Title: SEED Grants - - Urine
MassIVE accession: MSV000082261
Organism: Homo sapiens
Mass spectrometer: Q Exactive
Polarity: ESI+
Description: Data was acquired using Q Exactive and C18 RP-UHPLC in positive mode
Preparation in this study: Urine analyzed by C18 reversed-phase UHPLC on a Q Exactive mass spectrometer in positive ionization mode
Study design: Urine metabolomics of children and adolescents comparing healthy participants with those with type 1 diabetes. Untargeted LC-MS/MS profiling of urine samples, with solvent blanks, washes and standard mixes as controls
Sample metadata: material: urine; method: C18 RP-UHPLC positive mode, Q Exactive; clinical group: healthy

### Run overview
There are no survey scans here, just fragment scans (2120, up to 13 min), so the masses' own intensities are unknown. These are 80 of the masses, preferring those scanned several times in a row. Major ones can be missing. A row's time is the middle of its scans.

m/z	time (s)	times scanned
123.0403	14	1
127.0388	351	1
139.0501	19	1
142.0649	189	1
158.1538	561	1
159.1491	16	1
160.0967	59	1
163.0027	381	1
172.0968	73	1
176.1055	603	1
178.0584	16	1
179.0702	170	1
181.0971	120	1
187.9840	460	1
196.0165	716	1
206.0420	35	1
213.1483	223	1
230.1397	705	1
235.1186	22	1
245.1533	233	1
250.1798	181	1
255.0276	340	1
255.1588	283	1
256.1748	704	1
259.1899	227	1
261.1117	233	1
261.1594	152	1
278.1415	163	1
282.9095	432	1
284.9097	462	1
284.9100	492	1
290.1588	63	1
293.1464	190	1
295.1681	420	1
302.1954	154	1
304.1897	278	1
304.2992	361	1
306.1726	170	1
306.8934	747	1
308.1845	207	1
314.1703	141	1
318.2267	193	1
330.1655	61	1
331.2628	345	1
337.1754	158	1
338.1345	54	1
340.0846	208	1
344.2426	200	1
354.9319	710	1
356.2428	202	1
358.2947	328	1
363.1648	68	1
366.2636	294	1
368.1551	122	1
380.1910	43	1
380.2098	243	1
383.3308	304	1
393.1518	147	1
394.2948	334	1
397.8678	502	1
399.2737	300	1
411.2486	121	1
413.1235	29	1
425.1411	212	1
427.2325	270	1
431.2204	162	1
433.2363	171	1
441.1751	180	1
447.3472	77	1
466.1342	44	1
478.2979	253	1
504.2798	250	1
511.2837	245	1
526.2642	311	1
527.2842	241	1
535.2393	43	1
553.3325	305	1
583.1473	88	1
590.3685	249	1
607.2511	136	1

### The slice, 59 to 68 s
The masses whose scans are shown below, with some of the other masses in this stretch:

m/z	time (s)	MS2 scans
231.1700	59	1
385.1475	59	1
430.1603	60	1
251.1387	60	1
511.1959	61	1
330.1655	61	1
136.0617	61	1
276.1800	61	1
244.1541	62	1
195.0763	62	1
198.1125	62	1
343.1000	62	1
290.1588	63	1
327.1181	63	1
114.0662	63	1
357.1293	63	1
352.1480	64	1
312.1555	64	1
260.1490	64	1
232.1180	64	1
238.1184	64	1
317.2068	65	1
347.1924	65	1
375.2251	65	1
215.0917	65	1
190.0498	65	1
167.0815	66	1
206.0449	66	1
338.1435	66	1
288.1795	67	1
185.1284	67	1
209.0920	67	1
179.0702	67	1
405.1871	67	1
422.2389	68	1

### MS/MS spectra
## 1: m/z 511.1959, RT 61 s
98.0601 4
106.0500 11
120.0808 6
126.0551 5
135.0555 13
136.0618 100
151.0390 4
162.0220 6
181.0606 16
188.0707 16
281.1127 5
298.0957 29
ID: Low-mass fragments fit 136.0618 C5H6N5+, 120.0808 C8H10N+, 106.0500 C3H8NO3+. Often a marker: 136.0618 (protonated adenine); isomers are possible. Ranked ion formulas (unconfirmed): C21H31N6O7S+, score 0.11.

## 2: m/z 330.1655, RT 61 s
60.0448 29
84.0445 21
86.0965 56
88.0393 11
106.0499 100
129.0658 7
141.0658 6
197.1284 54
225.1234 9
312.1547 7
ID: Ion formula C14H24N3O6+; adduct and structure open. Class: Carboxylic acids and derivatives.
Ranked candidates:
Glu-Leu-Ser, CC(C)CC(NC(=O)C(N)CCC(=O)O)C(=O)NC(CO)C(=O)O as [M+H-H2O]+: 0.12
CC(C)CC(NC(=O)C1CCC(=O)N1)C(=O)NC(CO)C(=O)O as [M+H]+ (in silico): 0.07
Glu-Ile-Ser, CCC(C)C(NC(=O)C(N)CCC(=O)O)C(=O)NC(CO)C(=O)O as [M+H-H2O]+: 0.04
other: 0.77
Peak formulas, by exact mass:
m/z 60.0448 C2H6NO+
m/z 84.0445 C4H6NO+
m/z 86.0965 C5H12N+
m/z 88.0393 C3H6NO2+
m/z 106.0499 C3H8NO3+
m/z 129.0658 C5H9N2O2+
m/z 141.0658 C6H9N2O2+
m/z 197.1284 C10H17N2O2+
m/z 225.1234 C11H17N2O3+
m/z 312.1547 C14H22N3O5+

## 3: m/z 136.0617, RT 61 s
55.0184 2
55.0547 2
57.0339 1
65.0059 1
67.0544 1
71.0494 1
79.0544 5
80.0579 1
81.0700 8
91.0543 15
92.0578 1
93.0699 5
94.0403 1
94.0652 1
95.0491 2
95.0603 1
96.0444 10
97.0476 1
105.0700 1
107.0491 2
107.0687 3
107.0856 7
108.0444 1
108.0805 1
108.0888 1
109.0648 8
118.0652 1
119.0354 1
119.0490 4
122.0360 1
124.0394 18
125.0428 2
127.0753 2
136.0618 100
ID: Best ion formula, uncertain: C5H6N5+.

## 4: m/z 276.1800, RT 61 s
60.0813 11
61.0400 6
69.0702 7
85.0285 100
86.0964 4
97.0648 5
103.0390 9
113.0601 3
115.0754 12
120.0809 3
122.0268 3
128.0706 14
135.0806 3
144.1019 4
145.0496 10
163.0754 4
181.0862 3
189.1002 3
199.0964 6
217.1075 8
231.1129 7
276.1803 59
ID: Lipid: CAR 6:0;O (C13H25NO5, [M+H]+).
Peak formulas, by exact mass:
m/z 60.0813 C3H10N+
m/z 69.0702 C5H9+
m/z 85.0285 C4H5O2+
m/z 97.0648 C6H9O+
m/z 103.0390 C4H7O3+
m/z 115.0754 C6H11O2+
m/z 128.0706 C6H10NO2+
m/z 144.1019 C7H14NO2+
m/z 145.0496 C6H9O4+
m/z 199.0964 C10H15O4+
m/z 217.1075 C10H17O5+
m/z 276.1803 C13H26NO5+ precursor

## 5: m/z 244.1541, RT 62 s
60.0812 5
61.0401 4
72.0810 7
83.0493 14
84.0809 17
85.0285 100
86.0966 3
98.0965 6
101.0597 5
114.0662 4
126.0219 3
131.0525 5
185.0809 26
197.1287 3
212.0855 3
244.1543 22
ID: [M+H]+ of CAR 5:1, C12H21NO4 (rule-based lipid annotation).
Peak formulas, by exact mass:
m/z 60.0812 C3H10N+
m/z 72.0810 C4H10N+
m/z 83.0493 C5H7O+
m/z 84.0809 C5H10N+
m/z 85.0285 C4H5O2+
m/z 98.0965 C6H12N+
m/z 101.0597 C5H9O2+
m/z 185.0809 C9H13O4+
m/z 244.1543 C12H22NO4+ precursor

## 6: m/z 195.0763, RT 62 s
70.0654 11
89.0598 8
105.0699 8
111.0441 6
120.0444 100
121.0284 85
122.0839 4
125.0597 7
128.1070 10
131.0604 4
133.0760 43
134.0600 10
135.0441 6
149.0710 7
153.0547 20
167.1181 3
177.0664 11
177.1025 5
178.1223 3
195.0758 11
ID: Ion formula C9H11N2O3+; adduct and structure open.
Peak formulas, by exact mass:
m/z 70.0654 C4H8N+
m/z 105.0699 C8H9+
m/z 111.0441 C6H7O2+
m/z 120.0444 C7H6NO+
m/z 121.0284 C7H5O2+
m/z 125.0597 C7H9O2+
m/z 131.0604 C8H7N2+
m/z 133.0760 C8H9N2+
m/z 134.0600 C8H8NO+
m/z 135.0441 C8H7O2+
m/z 149.0710 C8H9N2O+
m/z 153.0547 C8H9O3+
m/z 177.0664 C9H9N2O2+
m/z 195.0758 C9H11N2O3+ precursor

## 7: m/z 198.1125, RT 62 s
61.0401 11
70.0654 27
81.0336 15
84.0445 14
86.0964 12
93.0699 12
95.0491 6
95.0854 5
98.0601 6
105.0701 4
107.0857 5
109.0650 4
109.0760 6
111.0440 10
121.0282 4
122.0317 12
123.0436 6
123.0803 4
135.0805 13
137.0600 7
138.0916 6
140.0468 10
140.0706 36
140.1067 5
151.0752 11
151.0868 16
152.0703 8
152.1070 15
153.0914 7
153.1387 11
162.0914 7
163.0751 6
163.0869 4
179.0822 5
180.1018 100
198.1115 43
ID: Ion formula C10H16NO3+; adduct and structure open.
Peak formulas, by exact mass:
m/z 70.0654 C4H8N+
m/z 81.0336 C5H5O+
m/z 84.0445 C4H6NO+
m/z 86.0964 C5H12N+
m/z 93.0699 C7H9+
m/z 95.0491 C6H7O+
m/z 95.0854 C7H11+
m/z 98.0601 C5H8NO+
m/z 105.0701 C8H9+
m/z 107.0857 C8H11+
m/z 109.0650 C7H9O+
m/z 111.0440 C6H7O2+
m/z 121.0282 C7H5O2+
m/z 123.0436 C7H7O2+
m/z 123.0803 C8H11O+
m/z 135.0805 C9H11O+
m/z 137.0600 C8H9O2+
m/z 138.0916 C8H12NO+
m/z 140.0706 C7H10NO2+
m/z 140.1067 C8H14NO+
m/z 151.0752 C9H11O2+
m/z 152.0703 C8H10NO2+
m/z 152.1070 C9H14NO+
m/z 153.0914 C9H13O2+
m/z 162.0914 C10H12NO+
m/z 163.0751 C10H11O2+
m/z 180.1018 C10H14NO2+
m/z 198.1115 C10H16NO3+ precursor

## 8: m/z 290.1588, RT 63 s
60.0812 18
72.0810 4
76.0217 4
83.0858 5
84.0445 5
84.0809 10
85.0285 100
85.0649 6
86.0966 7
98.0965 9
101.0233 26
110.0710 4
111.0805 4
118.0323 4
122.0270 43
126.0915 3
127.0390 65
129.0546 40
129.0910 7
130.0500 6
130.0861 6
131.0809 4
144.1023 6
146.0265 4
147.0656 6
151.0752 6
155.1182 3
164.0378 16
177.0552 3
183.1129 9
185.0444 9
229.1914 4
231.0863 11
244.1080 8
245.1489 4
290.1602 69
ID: Level 3: CAR 6:1;O2 | C13H23NO6 | [M+H]+.
Peak formulas, by exact mass:
m/z 60.0812 C3H10N+
m/z 83.0858 C6H11+
m/z 84.0445 C4H6NO+
m/z 84.0809 C5H10N+
m/z 85.0285 C4H5O2+
m/z 85.0649 C5H9O+
m/z 86.0966 C5H12N+
m/z 98.0965 C6H12N+
m/z 101.0233 C4H5O3+
m/z 127.0390 C6H7O3+
m/z 129.0546 C6H9O3+
m/z 129.0910 C7H13O2+
m/z 130.0500 C5H8NO3+
m/z 130.0861 C6H12NO2+
m/z 144.1023 C7H14NO2+
m/z 147.0656 C6H11O4+
m/z 151.0752 C9H11O2+
m/z 231.0863 C10H15O6+
m/z 290.1602 C13H24NO6+ precursor

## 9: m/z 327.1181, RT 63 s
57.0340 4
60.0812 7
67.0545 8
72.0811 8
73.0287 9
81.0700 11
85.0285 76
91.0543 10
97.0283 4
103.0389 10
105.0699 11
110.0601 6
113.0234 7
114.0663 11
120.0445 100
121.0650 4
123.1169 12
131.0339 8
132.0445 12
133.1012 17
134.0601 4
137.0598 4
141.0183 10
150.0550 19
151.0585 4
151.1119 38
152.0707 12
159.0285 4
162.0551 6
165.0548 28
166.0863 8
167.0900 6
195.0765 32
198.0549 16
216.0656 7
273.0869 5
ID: Likely formula C14H18N2O7 ([M+H]+, ion C14H19N2O7+).
Peak formulas, by exact mass:
m/z 60.0812 C3H10N+
m/z 67.0545 C5H7+
m/z 72.0811 C4H10N+
m/z 73.0287 C3H5O2+
m/z 81.0700 C6H9+
m/z 85.0285 C4H5O2+
m/z 91.0543 C7H7+
m/z 103.0389 C4H7O3+
m/z 105.0699 C8H9+
m/z 110.0601 C6H8NO+
m/z 113.0234 C5H5O3+
m/z 120.0445 C7H6NO+
m/z 121.0650 C8H9O+
m/z 123.1169 C9H15+
m/z 131.0339 C5H7O4+
m/z 132.0445 C8H6NO+
m/z 133.1012 C10H13+
m/z 134.0601 C8H8NO+
m/z 137.0598 C8H9O2+
m/z 141.0183 C6H5O4+
m/z 150.0550 C8H8NO2+
m/z 151.1119 C10H15O+
m/z 152.0707 C8H10NO2+
m/z 162.0551 C9H8NO2+
m/z 165.0548 C9H9O3+
m/z 166.0863 C9H12NO2+
m/z 195.0765 C9H11N2O3+
m/z 198.0549 C12H8NO2+
m/z 216.0656 C12H10NO3+
m/z 273.0869 C14H13N2O4+

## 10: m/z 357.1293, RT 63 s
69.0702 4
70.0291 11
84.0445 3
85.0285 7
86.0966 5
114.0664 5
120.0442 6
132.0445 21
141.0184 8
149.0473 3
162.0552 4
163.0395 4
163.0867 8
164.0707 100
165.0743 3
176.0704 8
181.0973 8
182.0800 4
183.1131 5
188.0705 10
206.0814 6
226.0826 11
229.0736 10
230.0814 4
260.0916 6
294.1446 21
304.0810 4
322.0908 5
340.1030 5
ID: Likely formula C15H17NO8 ([M+NH4]+, ion C15H21N2O8+).
Ranked candidates for C15H17NO8 [M+NH4]+:
6-Hydroxy-5-methoxyindole glucuronide, COc1cc2cc[nH]c2cc1OC1OC(C(=O)O)C(O)C(O)C1O: 0.10
5-Hydroxy-6-methoxyindole glucuronide, COc1cc2[nH]ccc2cc1OC1OC(C(=O)O)C(O)C(O)C1O: 0.04
other: 0.86
Peak formulas, by exact mass:
m/z 69.0702 C5H9+
m/z 70.0291 C3H4NO+
m/z 85.0285 C4H5O2+
m/z 86.0966 C5H12N+
m/z 120.0442 C7H6NO+
m/z 132.0445 C8H6NO+
m/z 141.0184 C6H5O4+
m/z 162.0552 C9H8NO2+
m/z 163.0867 C9H11N2O+
m/z 164.0707 C9H10NO2+
m/z 176.0704 C10H10NO2+
m/z 181.0973 C9H13N2O2+
m/z 183.1131 C9H15N2O2+
m/z 188.0705 C11H10NO2+
m/z 206.0814 C11H12NO3+
m/z 226.0826 C11H14O5+•
m/z 229.0736 C13H11NO3+•
m/z 230.0814 C13H12NO3+
m/z 260.0916 C14H14NO4+
m/z 304.0810 C15H14NO6+
m/z 322.0908 C15H16NO7+
m/z 340.1030 C15H18NO8+

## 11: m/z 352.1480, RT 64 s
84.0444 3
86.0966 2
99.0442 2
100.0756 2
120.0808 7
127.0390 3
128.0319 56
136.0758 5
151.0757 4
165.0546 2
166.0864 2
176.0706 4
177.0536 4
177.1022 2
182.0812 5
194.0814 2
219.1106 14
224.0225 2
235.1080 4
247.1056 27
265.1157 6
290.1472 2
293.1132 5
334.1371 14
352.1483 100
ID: Likely formula C14H23N3O6 ([M+Na]+, ion C14H23N3NaO6+).
Peak formulas, by exact mass:
m/z 84.0444 C4H6NO+
m/z 120.0808 C8H10N+
m/z 127.0390 C6H7O3+
m/z 128.0319 C3H7NNaO3+
m/z 136.0758 C8H10NO+
m/z 151.0757 C9H11O2+
m/z 176.0706 C10H10NO2+
m/z 182.0812 C9H12NO3+
m/z 219.1106 C10H16N2NaO2+
m/z 235.1080 C12H15N2O3+
m/z 247.1056 C11H16N2NaO3+
m/z 265.1157 C11H18N2NaO4+
m/z 290.1472 C13H21N3NaO3+
m/z 293.1132 C14H17N2O5+
m/z 334.1371 C14H21N3NaO5+
m/z 352.1483 C14H23N3NaO6+ precursor

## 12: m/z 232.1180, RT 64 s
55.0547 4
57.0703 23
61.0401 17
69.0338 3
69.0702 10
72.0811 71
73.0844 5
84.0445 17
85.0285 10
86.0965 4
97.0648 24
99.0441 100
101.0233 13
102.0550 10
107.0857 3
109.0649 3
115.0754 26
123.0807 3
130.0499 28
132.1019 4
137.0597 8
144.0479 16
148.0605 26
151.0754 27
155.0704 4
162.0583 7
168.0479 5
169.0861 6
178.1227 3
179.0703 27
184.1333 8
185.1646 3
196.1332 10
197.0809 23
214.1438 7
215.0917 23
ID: Ion formula C10H18NO5+; adduct and structure open.
Peak formulas, by exact mass:
m/z 57.0703 C4H9+
m/z 69.0702 C5H9+
m/z 85.0285 C4H5O2+
m/z 97.0648 C6H9O+
m/z 99.0441 C5H7O2+
m/z 101.0233 C4H5O3+
m/z 115.0754 C6H11O2+
m/z 137.0597 C8H9O2+
m/z 151.0754 C9H11O2+
m/z 155.0704 C8H11O3+
m/z 169.0861 C9H13O3+
m/z 179.0703 C10H11O3+
m/z 197.0809 C10H13O4+
m/z 215.0917 C10H15O5+

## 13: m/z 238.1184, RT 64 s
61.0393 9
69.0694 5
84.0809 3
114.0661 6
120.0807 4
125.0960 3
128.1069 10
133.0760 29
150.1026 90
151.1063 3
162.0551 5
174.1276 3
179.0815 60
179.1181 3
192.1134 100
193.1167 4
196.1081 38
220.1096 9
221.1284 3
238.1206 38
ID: Likely formula C11H15N3O3 ([M+H]+, ion C11H16N3O3+).
Peak formulas, by exact mass:
m/z 69.0694 C5H9+
m/z 114.0661 C4H8N3O+
m/z 128.1069 C7H14NO+
m/z 133.0760 C8H9N2+
m/z 150.1026 C8H12N3+
m/z 162.0551 C9H8NO2+
m/z 179.0815 C9H11N2O2+
m/z 192.1134 C10H14N3O+
m/z 196.1081 C9H14N3O2+
m/z 238.1206 C11H16N3O3+ precursor

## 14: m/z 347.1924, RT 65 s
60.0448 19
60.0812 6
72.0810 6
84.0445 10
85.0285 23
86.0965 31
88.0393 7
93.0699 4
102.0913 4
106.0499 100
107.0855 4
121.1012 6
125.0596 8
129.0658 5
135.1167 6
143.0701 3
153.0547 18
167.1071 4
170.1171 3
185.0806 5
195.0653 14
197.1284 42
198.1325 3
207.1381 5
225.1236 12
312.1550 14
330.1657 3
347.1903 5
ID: Comes out with scan 11, and together they fit one molecule, C14H23N3O6, as [M+Na]+ there and [M+NH4]+ here. The ion is then C14H27N4O6+.
Ranked candidates:
Gln-Ile-Ser, CCC(C)C(NC(=O)C(N)CCC(N)=O)C(=O)NC(CO)C(=O)O as [M+H]+: 0.05
Gln-Leu-Ser, CC(C)CC(NC(=O)C(N)CCC(N)=O)C(=O)NC(CO)C(=O)O as [M+H]+: 0.05
CC(C)CC(NC(=O)C1CCC(=O)N1)C(=O)NC(CO)C(=O)O as [M+NH4]+ (in silico): 0.04
other: 0.86
Peak formulas, by exact mass:
m/z 60.0448 C2H6NO+
m/z 60.0812 C3H10N+
m/z 72.0810 C4H10N+
m/z 84.0445 C4H6NO+
m/z 85.0285 C4H5O2+
m/z 86.0965 C5H12N+
m/z 88.0393 C3H6NO2+
m/z 106.0499 C3H8NO3+
m/z 121.1012 C9H13+
m/z 125.0596 C7H9O2+
m/z 129.0658 C5H9N2O2+
m/z 135.1167 C10H15+
m/z 153.0547 C8H9O3+
m/z 185.0806 C9H13O4+
m/z 197.1284 C10H17N2O2+
m/z 225.1236 C11H17N2O3+
m/z 312.1550 C14H22N3O5+
m/z 347.1903 C14H27N4O6+ precursor

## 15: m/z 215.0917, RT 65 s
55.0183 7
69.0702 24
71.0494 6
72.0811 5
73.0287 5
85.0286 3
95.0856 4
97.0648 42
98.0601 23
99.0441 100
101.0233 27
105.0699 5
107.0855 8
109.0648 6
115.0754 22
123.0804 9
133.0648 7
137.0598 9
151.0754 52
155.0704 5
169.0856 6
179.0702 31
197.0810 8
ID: Ion formula C10H15O5+; adduct and structure open.
Peak formulas, by exact mass:
m/z 55.0183 C3H3O+
m/z 69.0702 C5H9+
m/z 71.0494 C4H7O+
m/z 73.0287 C3H5O2+
m/z 95.0856 C7H11+
m/z 97.0648 C6H9O+
m/z 99.0441 C5H7O2+
m/z 101.0233 C4H5O3+
m/z 105.0699 C8H9+
m/z 107.0855 C8H11+
m/z 109.0648 C7H9O+
m/z 115.0754 C6H11O2+
m/z 123.0804 C8H11O+
m/z 133.0648 C9H9O+
m/z 137.0598 C8H9O2+
m/z 151.0754 C9H11O2+
m/z 155.0704 C8H11O3+
m/z 169.0856 C9H13O3+
m/z 179.0702 C10H11O3+
m/z 197.0810 C10H13O4+

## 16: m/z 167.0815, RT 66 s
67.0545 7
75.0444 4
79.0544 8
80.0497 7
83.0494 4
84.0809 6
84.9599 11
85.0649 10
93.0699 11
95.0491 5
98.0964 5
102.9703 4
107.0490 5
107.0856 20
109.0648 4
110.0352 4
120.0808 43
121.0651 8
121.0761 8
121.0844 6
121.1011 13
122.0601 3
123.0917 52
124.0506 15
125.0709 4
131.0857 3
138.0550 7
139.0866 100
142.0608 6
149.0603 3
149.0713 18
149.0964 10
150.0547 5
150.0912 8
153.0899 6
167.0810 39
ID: Likely formula C8H10N2O2 ([M+H]+, ion C8H11N2O2+).
Peak formulas, by exact mass:
m/z 67.0545 C5H7+
m/z 79.0544 C6H7+
m/z 80.0497 C5H6N+
m/z 84.0809 C5H10N+
m/z 85.0649 C5H9O+
m/z 93.0699 C7H9+
m/z 95.0491 C6H7O+
m/z 107.0490 C7H7O+
m/z 109.0648 C7H9O+
m/z 121.0761 C7H9N2+
m/z 123.0917 C7H11N2+
m/z 138.0550 C7H8NO2+
m/z 139.0866 C7H11N2O+
m/z 149.0713 C8H9N2O+
m/z 150.0547 C8H8NO2+
m/z 167.0810 C8H11N2O2+ precursor

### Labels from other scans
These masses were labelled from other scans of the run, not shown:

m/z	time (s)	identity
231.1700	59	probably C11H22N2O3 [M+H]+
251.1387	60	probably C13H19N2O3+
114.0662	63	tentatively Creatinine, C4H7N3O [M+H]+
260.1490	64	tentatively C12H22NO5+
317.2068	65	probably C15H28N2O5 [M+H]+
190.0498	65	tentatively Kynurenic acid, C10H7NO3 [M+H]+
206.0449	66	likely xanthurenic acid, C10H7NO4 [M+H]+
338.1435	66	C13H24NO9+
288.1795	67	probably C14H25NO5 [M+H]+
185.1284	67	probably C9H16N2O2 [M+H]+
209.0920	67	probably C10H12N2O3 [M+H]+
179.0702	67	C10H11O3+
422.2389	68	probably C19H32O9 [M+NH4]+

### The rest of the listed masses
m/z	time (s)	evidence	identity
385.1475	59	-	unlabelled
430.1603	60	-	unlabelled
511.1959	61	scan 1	unlabelled
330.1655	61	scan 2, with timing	probably [M+H]+ of the molecule that gives 347.1924 (C14H23N3O6)
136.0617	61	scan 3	tentatively C5H6N5+
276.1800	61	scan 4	CAR 6:0;O, C13H25NO5 [M+H]+
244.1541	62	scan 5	CAR 5:1, C12H21NO4 [M+H]+
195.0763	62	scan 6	C9H11N2O3+
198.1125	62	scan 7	C10H16NO3+
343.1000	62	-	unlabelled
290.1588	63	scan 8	CAR 6:1;O2, C13H23NO6 [M+H]+
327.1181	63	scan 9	probably C14H18N2O7 [M+H]+
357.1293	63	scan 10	probably C15H17NO8 [M+NH4]+
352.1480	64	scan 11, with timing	probably [M+Na]+ of the molecule that gives 347.1924 (C14H23N3O6)
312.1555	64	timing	probably [M+H-H2O]+ of the molecule that gives 347.1924 (C14H23N3O6)
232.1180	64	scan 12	C10H18NO5+
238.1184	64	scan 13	probably C11H15N3O3 [M+H]+
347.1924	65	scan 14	probably C14H23N3O6 [M+NH4]+
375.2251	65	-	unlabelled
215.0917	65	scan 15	C10H15O5+
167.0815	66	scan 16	probably C8H10N2O2 [M+H]+
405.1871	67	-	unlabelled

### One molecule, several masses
- At 65 s, 4 masses probably come from one molecule, C14H23N3O6: 347.1924 [M+NH4]+, 330.1655 [M+H]+, 352.1480 [M+Na]+ and 312.1555 [M+H-H2O]+.